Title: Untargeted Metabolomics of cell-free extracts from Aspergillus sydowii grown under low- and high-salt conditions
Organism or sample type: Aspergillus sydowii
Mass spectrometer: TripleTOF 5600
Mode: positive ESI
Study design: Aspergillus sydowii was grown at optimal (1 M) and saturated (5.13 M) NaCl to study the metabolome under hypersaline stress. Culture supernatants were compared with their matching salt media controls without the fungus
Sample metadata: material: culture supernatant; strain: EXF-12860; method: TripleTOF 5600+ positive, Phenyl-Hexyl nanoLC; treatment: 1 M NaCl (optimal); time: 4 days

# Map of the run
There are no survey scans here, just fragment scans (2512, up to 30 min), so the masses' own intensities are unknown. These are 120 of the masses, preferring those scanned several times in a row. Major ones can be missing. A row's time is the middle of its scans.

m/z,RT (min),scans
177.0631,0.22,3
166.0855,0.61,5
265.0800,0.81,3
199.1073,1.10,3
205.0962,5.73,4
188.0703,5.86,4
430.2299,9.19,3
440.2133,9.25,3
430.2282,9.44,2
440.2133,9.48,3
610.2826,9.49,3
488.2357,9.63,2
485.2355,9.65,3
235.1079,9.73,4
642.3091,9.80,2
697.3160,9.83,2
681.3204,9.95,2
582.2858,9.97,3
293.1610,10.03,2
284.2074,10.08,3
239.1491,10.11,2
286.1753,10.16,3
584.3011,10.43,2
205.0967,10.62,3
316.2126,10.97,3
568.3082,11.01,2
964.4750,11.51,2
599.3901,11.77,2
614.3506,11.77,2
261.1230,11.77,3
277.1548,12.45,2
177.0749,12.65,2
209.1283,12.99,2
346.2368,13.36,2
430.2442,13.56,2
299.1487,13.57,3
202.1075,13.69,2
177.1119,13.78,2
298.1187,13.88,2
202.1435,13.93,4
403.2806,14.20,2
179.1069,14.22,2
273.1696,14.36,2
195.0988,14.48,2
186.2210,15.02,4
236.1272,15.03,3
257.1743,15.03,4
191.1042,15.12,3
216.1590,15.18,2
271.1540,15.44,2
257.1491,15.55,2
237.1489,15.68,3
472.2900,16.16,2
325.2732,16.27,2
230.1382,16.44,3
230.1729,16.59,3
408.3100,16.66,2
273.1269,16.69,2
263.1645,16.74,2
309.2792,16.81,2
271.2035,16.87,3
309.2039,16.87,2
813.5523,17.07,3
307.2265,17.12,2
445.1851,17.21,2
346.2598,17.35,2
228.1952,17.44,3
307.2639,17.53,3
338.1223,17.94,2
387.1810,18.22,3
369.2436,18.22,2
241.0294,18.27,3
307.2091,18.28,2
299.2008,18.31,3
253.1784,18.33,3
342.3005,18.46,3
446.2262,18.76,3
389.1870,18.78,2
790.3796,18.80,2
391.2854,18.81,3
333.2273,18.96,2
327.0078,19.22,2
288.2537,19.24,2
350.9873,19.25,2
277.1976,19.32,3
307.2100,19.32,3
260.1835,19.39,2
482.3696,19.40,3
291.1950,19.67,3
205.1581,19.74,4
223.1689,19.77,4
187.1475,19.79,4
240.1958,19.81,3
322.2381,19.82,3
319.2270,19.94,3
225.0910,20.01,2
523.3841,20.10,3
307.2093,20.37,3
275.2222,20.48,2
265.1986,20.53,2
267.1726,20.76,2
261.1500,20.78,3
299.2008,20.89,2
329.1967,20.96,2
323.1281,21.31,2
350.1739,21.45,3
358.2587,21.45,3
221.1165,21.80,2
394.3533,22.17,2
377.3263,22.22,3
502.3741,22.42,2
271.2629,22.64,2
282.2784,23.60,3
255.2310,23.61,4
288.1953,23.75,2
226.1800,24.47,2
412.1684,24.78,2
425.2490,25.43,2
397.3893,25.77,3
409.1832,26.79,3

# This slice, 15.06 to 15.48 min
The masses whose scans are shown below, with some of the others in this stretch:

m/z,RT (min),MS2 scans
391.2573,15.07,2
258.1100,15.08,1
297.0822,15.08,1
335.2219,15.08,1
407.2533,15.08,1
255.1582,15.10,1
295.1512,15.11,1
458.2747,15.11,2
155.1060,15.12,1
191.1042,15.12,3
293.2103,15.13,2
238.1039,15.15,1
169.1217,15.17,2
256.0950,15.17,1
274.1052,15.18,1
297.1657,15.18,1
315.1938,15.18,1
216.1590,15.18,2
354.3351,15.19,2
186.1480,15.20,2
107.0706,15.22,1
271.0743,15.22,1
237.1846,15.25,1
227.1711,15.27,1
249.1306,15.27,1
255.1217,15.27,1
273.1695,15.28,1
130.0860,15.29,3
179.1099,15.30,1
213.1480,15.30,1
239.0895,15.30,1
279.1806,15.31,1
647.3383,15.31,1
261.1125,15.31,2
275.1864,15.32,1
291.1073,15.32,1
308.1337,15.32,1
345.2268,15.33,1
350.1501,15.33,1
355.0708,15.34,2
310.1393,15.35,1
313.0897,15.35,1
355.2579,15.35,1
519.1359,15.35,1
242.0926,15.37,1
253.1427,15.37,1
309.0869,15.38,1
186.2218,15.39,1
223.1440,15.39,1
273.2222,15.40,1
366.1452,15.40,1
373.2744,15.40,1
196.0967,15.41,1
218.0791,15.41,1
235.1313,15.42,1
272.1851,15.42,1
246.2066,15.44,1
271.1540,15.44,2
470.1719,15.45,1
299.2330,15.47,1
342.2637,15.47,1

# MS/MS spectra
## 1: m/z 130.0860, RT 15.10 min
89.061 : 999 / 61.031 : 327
Ion formula C6H12NO2+; adduct and structure open.
Annotated peaks: 89.061: C4H9O2+

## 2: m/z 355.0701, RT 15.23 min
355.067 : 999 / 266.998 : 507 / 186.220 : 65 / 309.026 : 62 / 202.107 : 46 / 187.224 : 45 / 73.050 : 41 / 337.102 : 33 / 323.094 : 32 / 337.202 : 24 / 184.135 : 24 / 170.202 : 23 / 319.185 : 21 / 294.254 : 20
Reads as siloxane background ion. A better scan would help confirm this.

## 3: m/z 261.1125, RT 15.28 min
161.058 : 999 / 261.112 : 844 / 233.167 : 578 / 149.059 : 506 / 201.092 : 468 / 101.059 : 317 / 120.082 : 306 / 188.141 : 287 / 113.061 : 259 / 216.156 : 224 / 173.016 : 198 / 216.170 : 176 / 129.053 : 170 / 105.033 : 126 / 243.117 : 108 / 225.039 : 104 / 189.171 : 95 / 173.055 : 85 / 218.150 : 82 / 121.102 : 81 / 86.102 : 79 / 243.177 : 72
Neutral losses: C2H4O2 to 201.092. By mass alone: 121.102 C9H13+, 113.061 C6H9O2+. No confident formula. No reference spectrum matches.

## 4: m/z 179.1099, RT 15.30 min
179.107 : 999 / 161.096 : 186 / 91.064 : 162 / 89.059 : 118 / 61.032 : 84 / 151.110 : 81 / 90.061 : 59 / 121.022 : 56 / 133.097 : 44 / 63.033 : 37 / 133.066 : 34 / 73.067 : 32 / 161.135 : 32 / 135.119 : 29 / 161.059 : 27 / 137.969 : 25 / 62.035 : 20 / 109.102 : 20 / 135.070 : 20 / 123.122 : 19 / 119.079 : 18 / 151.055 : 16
Neutral losses: CO2 to 135.119. By mass alone: 89.059 C4H9O2+. No confident formula. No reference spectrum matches.

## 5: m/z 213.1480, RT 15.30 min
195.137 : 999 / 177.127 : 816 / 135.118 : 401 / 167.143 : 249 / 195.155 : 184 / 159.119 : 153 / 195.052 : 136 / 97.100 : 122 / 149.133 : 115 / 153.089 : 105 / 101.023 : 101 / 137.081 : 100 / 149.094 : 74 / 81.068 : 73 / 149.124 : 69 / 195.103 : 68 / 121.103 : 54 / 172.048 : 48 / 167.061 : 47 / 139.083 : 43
Neutral losses: H2O to 195.137, 2 H2O to 177.127, CH2O2 to 167.143, CH2O2 + H2O to 149.133. Ranked ion formulas (unconfirmed): C12H21O3+ 0.94. Assuming C12H21O3+: assigned product ions: 195.137 C12H19O2+, 177.127 C12H17O+, 167.143 C11H19O+, 159.119 C12H15+, 149.133 C11H17+, 135.118 C10H15+, 101.023 C4H5O3+, 97.100 C7H13+. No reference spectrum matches.

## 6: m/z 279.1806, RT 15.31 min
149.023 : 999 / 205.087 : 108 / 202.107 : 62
Ranked ion formulas (unconfirmed): C14H23N4O2+ 0.09. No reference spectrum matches.

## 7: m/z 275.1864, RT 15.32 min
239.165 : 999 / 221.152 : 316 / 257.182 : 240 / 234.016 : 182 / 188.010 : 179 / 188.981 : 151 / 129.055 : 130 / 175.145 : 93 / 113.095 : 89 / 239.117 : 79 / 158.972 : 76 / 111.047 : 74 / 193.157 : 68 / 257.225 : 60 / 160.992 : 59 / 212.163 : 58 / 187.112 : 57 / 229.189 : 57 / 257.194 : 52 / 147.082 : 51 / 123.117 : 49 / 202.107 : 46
Best ion formula, uncertain: C14H27O5+. A better scan would help confirm this.
Annotated peaks: 113.095: C7H13O+ | 123.117: C9H15+ | 129.055: C6H9O3+ | 147.082: C10H11O+ | 187.112: C13H15O+ | 193.157: C13H21O+ | 221.152: C14H21O2+ | 239.165: C14H23O3+

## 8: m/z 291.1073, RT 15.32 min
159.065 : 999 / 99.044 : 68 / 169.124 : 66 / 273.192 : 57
Neutral losses: C5H8O4 to 159.065. Ranked ion formulas (unconfirmed): C12H19O8+ 0.32. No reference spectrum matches.

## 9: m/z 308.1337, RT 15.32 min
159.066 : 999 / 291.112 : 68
Best ion formula, uncertain: C12H22NO8+.
Annotated peaks: 159.066: C7H11O4+

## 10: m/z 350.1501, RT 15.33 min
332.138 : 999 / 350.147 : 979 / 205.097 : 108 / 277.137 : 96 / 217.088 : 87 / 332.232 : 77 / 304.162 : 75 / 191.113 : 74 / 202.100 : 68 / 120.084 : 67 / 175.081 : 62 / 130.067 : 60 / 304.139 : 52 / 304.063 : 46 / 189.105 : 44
Ion C20H20N3O3+, likely [M+H]+ of C20H19N3O3; structure open. A better scan would help confirm this.
Annotated peaks: 205.097: C11H13N2O2+ | 217.088: C13H13O3+ | 332.138: C20H18N3O2+ | 350.147: precursor
Possible structures for C20H19N3O3 [M+H]+ (probability): 43% O=C1NC(Cc2ccccc2)C(=O)N2C1CC1(O)c3ccccc3NC21 | 4% O=C1NC(Cc2cn(O)c3ccccc23)C(=O)NC1Cc1ccccc1 | 53% something else

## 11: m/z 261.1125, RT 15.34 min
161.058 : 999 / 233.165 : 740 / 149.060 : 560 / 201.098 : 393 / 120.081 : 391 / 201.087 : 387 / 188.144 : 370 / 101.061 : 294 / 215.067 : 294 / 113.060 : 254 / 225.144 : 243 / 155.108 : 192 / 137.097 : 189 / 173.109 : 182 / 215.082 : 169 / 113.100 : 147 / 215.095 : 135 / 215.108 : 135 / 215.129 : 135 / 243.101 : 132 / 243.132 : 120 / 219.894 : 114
Neutral losses: H2O to 243.101, CH2O2 to 215.108. By mass alone: 155.108 C9H15O2+. No confident formula. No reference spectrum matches.

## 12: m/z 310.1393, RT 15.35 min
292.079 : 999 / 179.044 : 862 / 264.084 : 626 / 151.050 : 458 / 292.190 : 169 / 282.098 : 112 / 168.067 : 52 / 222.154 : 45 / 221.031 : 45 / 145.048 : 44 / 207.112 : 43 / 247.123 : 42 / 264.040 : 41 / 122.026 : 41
Reads as calcium adduct ion (CaC14H26N2OS+).

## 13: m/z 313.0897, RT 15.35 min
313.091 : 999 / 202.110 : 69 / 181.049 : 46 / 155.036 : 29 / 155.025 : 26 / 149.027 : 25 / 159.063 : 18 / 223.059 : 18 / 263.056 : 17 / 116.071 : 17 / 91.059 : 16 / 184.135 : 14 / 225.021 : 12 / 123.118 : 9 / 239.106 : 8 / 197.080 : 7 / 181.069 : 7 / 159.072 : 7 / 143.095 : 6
Neutral losses: C5H8O4 to 181.049. By mass alone: 123.118 C9H15+, 116.071 C5H10NO2+. No confident formula. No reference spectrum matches.

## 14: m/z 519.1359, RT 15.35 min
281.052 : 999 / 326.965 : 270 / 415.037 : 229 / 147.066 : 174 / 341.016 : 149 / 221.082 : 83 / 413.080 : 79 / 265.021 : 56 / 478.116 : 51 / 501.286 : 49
Reads as siloxane background ion.

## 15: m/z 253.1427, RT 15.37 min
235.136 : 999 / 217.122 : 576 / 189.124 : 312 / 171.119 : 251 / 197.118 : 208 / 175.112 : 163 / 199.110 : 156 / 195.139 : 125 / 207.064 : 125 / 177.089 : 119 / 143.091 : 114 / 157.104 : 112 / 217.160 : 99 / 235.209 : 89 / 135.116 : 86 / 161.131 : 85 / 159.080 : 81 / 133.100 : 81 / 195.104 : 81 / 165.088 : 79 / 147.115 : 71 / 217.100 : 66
Neutral losses: 2 H2O to 217.122, 3 H2O to 199.110. No confident formula. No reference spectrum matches.

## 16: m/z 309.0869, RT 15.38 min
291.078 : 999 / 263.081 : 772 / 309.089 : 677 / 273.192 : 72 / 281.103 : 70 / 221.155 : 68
Neutral losses: H2O to 291.078, CH2O2 to 263.081. Ranked ion formulas (unconfirmed): C17H13N2O4+ 0.95. Top candidate: [M+H]+ of C17H12N2O4. Assuming C17H13N2O4+: fragments: 291.078 C17H11N2O3+, 263.081 C16H11N2O2+. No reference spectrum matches.

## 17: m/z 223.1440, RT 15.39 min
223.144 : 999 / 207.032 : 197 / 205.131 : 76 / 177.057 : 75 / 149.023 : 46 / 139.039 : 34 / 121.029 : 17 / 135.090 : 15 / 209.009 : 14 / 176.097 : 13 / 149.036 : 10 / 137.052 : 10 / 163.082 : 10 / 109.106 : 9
Reads as siloxane background ion.

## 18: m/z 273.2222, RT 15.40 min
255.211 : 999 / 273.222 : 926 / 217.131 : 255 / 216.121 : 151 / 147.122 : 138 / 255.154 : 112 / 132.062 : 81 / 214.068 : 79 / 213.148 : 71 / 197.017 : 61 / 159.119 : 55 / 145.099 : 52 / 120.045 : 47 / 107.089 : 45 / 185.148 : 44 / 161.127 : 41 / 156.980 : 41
Ion C19H29O+, likely [M+H]+ of C19H28O; structure open. Class: Steroids and steroid derivatives.
Annotated peaks: 255.211: C19H27+ | 273.222: precursor

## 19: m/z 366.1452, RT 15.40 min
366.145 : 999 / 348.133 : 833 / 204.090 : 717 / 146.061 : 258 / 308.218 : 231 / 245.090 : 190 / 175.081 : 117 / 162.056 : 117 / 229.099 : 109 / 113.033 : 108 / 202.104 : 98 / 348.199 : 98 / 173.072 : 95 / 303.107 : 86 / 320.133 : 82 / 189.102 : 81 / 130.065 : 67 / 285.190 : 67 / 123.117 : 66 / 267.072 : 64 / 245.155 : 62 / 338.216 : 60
Ranked ion formulas (unconfirmed): C18H19F3N3O2+ 0.51. Top candidate: [M+H]+ of C18H18F3N3O2. Assuming C18H19F3N3O2+: assigned product ions: 348.133 C18H17F3N3O+, 229.099 C13H13N2O2+, 162.056 C9H8NO2+, 123.117 C9H15+, 113.033 C2H4F3N2+. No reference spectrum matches.

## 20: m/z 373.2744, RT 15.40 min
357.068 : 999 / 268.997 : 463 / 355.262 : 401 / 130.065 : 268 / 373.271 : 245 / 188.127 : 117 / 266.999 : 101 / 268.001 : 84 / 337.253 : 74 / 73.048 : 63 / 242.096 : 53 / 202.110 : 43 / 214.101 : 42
Best ion formula, uncertain: C24H37O3+. Some main peaks are unassigned, so the spectrum may be mixed.

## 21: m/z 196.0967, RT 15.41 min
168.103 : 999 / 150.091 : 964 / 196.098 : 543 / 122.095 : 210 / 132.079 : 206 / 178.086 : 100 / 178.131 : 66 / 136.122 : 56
[M+H]+ of C10H13NO3; best candidate, uncertain: 2-(2-formylpyrrol-1-yl)-3-methylbutanoic acid, CC(C)C(C(=O)O)n1cccc1C=O.
Annotated peaks: 122.095: C8H12N+ | 150.091: C9H12NO+ | 168.103: C9H14NO2+ | 178.086: C10H12NO2+ | 196.098: precursor
Possible structures for C10H13NO3 [M+H]+ (probability): 53% 2-(2-formylpyrrol-1-yl)-3-methylbutanoic acid, CC(C)C(C(=O)O)n1cccc1C=O | 4% 5-formyl-4-(2-methylpropyl)-1H-pyrrole-3-carboxylic acid, CC(C)Cc1c(C(=O)O)c[nH]c1C=O | 3% 3-tert-butyl-4-formyl-1H-pyrrole-2-carboxylic acid, CC(C)(C)c1c(C=O)c[nH]c1C(=O)O | 40% something else

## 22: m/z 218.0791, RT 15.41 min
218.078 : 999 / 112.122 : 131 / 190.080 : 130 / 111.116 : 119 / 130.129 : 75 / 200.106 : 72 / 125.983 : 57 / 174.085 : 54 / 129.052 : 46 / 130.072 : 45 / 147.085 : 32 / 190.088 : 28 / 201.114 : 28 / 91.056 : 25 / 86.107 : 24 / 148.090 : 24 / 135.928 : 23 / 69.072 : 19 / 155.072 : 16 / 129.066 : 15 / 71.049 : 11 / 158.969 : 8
Comes out with scan 21, and together they fit one molecule, C10H13NO3, as [M+H]+ there and [M+Na]+ here. The ion is then C10H13NNaO3+.

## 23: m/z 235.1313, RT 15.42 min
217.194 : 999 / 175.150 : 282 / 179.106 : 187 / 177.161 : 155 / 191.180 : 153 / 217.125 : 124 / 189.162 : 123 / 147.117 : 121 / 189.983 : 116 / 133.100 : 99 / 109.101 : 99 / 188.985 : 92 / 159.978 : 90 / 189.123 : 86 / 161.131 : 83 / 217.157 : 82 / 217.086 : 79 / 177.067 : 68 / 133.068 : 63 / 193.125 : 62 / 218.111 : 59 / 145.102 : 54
By mass alone: 147.117 C11H15+. No confident formula. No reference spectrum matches.

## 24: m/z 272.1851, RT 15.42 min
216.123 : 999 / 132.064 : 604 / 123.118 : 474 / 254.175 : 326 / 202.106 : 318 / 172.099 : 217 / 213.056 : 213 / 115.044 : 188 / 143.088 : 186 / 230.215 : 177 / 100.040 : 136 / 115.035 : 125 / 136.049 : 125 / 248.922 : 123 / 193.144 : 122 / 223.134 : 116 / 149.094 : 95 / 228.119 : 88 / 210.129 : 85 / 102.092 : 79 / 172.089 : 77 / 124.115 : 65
Neutral losses: H2O to 254.175, C4H8 to 216.123. Ranked ion formulas (unconfirmed): C14H26NO4+ 0.89. Top candidate: [M+H]+ of C14H25NO4. Assuming C14H26NO4+: fragments: 254.175 C14H24NO3+, 223.134 C13H19O3+, 216.123 C10H18NO4+, 202.106 C9H16NO4+, 193.144 C9H21O4+, 132.064 C5H10NO3+, 123.118 C9H15+, 102.092 C5H12NO+, 100.040 C4H6NO2+. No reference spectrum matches.

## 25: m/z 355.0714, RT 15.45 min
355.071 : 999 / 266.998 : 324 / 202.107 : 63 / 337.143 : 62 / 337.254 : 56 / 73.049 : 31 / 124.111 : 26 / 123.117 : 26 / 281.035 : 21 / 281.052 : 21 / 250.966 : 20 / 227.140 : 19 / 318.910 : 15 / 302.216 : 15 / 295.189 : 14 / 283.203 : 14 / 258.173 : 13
Reads as siloxane background ion. A better scan would help confirm this.

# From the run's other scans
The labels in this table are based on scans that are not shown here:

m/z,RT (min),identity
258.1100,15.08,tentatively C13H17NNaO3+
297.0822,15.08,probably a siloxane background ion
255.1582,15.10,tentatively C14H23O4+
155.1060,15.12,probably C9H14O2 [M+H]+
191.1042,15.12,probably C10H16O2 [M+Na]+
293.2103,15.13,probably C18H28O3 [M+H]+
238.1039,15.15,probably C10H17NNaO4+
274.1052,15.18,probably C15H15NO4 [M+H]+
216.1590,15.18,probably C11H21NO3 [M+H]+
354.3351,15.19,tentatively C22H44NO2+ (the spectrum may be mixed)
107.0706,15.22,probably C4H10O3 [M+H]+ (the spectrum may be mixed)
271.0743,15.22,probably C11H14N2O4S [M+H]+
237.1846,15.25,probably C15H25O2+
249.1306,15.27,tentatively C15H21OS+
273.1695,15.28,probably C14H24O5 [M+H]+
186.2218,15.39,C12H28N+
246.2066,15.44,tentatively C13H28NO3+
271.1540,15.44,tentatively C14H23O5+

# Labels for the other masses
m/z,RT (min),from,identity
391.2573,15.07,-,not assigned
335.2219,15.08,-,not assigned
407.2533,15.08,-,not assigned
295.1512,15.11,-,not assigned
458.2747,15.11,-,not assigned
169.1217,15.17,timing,probably [M+H]+ of the molecule that gives 191.1042 (C10H16O2)
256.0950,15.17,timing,probably [M+H-H2O]+ of the molecule that gives 274.1052 (C15H15NO4)
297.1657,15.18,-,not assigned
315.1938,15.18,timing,probably [M+Na]+ of the molecule that gives 293.2103 (C18H28O3)
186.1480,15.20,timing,probably [M+NH4]+ of the molecule that gives 191.1042 (C10H16O2)
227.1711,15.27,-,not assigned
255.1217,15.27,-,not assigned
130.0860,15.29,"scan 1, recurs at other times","C6H12NO2+ (perhaps background, or a peak's tail)"
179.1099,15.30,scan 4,not assigned
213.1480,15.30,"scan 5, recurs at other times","not assigned (perhaps background, or a peak's tail)"
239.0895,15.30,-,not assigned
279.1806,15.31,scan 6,not assigned
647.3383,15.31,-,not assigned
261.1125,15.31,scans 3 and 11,not assigned
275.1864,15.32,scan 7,tentatively C14H27O5+
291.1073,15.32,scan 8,not assigned
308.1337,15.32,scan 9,tentatively C12H22NO8+
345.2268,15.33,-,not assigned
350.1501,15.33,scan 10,probably C20H19N3O3 [M+H]+
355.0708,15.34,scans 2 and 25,probably a siloxane background ion
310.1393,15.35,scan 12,probably a calcium adduct ion
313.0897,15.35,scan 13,not assigned
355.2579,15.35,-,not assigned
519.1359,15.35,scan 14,probably a siloxane background ion
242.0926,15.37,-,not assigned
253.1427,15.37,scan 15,not assigned
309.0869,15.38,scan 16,not assigned
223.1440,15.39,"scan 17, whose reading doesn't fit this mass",not assigned
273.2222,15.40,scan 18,probably C19H28O [M+H]+
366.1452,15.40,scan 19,not assigned
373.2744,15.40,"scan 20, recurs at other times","tentatively C24H37O3+ (the spectrum may be mixed) (perhaps background, or a peak's tail)"
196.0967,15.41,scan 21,"tentatively 2-(2-formylpyrrol-1-yl)-3-methylbutanoic acid, C10H13NO3 [M+H]+"
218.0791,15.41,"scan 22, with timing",probably [M+Na]+ of the molecule that gives 196.0967 (C10H13NO3)
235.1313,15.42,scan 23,not assigned
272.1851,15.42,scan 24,not assigned
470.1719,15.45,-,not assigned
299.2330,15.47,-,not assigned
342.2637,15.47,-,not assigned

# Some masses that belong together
- At 15.12 min, 3 masses probably come from one molecule, C10H16O2: 191.1042 [M+Na]+, 169.1217 [M+H]+ and 186.1480 [M+NH4]+.
- At 15.13 min, 2 masses probably come from one molecule, C18H28O3: 293.2103 [M+H]+ and 315.1938 [M+Na]+.
- At 15.18 min, 2 masses probably come from one molecule, C15H15NO4: 274.1052 [M+H]+ and 256.0950 [M+H-H2O]+.
- At 15.41 min, 2 masses probably come from one molecule, tentatively 2-(2-formylpyrrol-1-yl)-3-methylbutanoic acid (C10H13NO3): 196.0967 [M+H]+ and 218.0791 [M+Na]+.